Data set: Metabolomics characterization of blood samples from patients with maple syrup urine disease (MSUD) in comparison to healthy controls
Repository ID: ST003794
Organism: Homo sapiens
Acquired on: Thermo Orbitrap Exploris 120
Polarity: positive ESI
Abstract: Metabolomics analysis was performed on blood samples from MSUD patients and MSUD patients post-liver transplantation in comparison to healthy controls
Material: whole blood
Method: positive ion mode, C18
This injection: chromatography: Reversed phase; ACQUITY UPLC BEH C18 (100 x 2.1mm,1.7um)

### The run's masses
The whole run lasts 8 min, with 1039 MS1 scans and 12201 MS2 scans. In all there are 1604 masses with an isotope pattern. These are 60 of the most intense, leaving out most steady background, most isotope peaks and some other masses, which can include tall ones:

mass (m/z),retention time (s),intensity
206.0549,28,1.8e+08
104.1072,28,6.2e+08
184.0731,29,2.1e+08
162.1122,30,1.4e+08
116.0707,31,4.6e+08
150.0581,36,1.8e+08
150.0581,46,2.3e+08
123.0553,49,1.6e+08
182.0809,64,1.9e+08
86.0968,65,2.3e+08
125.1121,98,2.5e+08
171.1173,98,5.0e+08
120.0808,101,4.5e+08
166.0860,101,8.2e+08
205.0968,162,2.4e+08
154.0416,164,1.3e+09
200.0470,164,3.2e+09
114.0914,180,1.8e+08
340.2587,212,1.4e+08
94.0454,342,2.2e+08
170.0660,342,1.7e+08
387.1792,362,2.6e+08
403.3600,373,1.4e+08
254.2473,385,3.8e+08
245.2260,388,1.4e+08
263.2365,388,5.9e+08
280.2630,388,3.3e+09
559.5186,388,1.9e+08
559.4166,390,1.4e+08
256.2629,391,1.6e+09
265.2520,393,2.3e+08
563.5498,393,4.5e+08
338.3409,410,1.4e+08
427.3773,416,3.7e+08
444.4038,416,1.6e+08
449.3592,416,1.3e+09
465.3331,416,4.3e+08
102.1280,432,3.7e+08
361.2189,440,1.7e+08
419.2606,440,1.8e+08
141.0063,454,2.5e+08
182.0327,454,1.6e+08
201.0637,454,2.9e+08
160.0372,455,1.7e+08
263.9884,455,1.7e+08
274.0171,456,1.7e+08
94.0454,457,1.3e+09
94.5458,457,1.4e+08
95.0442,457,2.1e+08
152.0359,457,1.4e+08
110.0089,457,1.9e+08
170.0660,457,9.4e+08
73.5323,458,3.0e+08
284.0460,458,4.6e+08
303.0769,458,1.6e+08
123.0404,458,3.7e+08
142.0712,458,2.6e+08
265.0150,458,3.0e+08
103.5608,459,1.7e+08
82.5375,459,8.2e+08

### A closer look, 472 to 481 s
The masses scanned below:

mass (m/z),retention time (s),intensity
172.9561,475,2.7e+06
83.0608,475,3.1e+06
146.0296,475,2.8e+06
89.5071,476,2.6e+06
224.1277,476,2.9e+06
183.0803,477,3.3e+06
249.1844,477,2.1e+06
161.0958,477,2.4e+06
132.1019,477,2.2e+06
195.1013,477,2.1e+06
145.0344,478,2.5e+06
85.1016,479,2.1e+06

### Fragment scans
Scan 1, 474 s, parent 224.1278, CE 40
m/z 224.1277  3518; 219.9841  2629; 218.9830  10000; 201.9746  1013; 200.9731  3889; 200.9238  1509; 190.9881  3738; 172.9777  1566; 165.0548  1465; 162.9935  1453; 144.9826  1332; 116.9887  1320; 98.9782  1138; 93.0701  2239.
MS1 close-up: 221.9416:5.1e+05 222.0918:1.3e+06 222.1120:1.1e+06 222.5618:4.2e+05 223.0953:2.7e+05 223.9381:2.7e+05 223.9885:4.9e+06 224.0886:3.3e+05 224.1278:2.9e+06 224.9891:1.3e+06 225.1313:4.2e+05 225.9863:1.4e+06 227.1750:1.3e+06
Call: Tentative composition C12H18NO3+. Some main peaks are unassigned, so the spectrum may be mixed. The spectrum may be mixed.

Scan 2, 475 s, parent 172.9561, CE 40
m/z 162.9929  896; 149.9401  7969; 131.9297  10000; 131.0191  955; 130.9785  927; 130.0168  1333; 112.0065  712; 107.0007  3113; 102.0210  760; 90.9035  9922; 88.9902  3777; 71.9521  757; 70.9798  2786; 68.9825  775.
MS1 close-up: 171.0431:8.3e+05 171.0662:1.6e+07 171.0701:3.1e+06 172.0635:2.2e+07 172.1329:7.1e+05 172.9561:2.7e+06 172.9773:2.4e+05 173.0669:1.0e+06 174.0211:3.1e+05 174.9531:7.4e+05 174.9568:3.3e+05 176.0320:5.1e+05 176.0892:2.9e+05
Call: Unassigned.

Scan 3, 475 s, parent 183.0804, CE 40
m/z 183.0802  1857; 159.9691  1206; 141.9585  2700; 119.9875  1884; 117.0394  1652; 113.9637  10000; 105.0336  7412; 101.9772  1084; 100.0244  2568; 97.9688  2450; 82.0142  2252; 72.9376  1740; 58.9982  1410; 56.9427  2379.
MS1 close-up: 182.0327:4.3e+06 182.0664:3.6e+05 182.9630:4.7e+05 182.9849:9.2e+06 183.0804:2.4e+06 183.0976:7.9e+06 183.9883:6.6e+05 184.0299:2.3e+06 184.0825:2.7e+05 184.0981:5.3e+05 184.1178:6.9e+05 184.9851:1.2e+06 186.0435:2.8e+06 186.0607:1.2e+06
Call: Tentative composition C13H11O+. Some main peaks are unassigned, so the spectrum may be mixed. The spectrum may be mixed.

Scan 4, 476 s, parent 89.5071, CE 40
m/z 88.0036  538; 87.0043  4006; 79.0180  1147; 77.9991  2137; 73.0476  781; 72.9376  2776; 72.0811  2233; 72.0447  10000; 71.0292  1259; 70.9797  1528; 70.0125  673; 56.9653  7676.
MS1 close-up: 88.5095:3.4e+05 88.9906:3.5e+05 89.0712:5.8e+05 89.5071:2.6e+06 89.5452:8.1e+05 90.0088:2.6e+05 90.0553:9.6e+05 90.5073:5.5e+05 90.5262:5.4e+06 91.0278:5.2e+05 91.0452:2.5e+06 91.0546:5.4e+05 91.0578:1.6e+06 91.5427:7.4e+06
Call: No confident match or formula. The spectrum may be mixed.

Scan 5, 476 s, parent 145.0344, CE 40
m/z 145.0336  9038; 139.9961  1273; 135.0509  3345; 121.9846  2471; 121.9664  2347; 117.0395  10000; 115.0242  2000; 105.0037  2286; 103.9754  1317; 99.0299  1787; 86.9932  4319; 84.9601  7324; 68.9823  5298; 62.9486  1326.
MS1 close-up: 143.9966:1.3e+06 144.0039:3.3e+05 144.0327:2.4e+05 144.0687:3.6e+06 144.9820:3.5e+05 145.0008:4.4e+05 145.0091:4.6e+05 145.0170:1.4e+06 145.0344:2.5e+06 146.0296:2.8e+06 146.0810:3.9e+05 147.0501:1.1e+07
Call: Probably not a sample metabolite as such: magnesium adduct ion, MgC4H9O4+. (p = 0.53) The spectrum may be mixed.

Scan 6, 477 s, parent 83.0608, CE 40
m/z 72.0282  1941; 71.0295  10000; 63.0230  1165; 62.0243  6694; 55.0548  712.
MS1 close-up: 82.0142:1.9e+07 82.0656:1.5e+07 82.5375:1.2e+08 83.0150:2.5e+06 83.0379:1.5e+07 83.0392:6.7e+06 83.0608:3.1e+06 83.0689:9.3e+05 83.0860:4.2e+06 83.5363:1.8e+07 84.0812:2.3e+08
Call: Low-mass fragments fit 55.0548 C4H7+. The spectrum may be mixed.

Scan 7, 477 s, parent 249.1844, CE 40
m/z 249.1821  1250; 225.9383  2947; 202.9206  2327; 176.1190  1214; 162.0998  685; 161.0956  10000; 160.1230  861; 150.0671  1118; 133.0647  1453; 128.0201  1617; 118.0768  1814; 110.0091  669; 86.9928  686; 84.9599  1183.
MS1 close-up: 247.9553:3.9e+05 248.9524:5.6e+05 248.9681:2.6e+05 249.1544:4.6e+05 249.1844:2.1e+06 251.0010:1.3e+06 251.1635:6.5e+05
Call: Tentative composition C16H25O2+. (p = 0.74).
Peak formulas, by exact mass:
- 118.0768 = C9H10+•
- 133.0647 = C9H9O+
- 150.0671 = C9H10O2+•
- 161.0956 = C11H13O+
- 176.1190 = C12H16O+•

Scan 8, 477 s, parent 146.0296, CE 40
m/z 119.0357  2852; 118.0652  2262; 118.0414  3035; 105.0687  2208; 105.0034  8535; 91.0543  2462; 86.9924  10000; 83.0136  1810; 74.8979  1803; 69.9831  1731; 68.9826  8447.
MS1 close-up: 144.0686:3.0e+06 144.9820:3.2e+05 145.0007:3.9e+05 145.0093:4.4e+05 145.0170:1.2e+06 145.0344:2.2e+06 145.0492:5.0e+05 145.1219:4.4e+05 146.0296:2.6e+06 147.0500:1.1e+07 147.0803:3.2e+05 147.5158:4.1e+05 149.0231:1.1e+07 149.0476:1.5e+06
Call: Probably not a sample metabolite as such: magnesium adduct ion, MgC3H8NO4+. (p = 0.61)

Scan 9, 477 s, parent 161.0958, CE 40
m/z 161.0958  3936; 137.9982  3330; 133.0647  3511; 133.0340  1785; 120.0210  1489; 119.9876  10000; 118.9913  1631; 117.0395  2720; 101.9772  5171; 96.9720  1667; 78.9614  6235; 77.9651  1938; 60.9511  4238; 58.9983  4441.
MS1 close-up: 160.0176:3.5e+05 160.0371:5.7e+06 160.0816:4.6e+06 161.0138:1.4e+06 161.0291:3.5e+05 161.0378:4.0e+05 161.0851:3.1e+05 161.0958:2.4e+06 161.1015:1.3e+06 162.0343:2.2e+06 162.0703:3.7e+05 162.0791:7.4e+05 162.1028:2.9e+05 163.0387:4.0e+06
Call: Tentative composition C11H13O+. Some main peaks are unassigned, so the spectrum may be mixed. The spectrum may be mixed.

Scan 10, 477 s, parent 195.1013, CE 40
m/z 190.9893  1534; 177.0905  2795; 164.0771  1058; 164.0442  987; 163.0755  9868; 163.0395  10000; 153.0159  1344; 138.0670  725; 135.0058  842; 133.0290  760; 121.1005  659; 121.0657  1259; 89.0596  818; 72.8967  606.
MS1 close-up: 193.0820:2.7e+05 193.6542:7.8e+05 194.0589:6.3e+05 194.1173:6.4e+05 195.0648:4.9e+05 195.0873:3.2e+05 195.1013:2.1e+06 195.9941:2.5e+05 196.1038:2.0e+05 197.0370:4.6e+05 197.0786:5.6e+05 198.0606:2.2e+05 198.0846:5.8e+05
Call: C11H15O3+; most likely C11H14O3 as [M+H]+. No structure assigned.

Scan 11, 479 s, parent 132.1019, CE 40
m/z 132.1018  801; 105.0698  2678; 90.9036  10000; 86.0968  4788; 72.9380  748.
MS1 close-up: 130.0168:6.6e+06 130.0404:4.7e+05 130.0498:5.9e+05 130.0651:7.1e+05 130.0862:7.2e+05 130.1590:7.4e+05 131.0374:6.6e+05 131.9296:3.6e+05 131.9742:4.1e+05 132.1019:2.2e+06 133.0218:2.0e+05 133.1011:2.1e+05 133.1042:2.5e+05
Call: C6H14NO2+; most likely C6H13NO2 as [M+H]+. No structure assigned. Some main peaks are unassigned, so the spectrum may be mixed.

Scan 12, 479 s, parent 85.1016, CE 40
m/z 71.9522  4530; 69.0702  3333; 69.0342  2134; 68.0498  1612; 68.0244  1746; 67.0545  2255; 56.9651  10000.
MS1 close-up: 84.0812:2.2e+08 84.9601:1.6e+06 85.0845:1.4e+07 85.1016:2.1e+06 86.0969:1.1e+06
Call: Tentative composition C6H13+. The spectrum may be mixed.

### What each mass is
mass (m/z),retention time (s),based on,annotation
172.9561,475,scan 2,unassigned
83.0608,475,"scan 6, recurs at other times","unassigned (perhaps background, or a peak's tail)"
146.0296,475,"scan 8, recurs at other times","probably a magnesium adduct ion (perhaps background, or a peak's tail)"
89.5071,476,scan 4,unassigned
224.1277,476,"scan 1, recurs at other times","tentatively C12H18NO3+ (the spectrum may be mixed) (perhaps background, or a peak's tail)"
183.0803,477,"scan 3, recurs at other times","tentatively C13H11O+ (the spectrum may be mixed) (perhaps background, or a peak's tail)"
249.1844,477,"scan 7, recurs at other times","tentatively C16H25O2+ (perhaps background, or a peak's tail)"
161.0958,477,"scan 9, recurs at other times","tentatively C11H13O+ (the spectrum may be mixed) (perhaps background, or a peak's tail)"
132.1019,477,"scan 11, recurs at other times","probably C6H13NO2 [M+H]+ (the spectrum may be mixed) (perhaps background, or a peak's tail)"
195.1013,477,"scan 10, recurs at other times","probably C11H14O3 [M+H]+ (perhaps background, or a peak's tail)"
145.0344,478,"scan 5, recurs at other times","probably a magnesium adduct ion (perhaps background, or a peak's tail)"
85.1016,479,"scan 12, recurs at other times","tentatively C6H13+ (the spectrum may be mixed) (perhaps background, or a peak's tail)"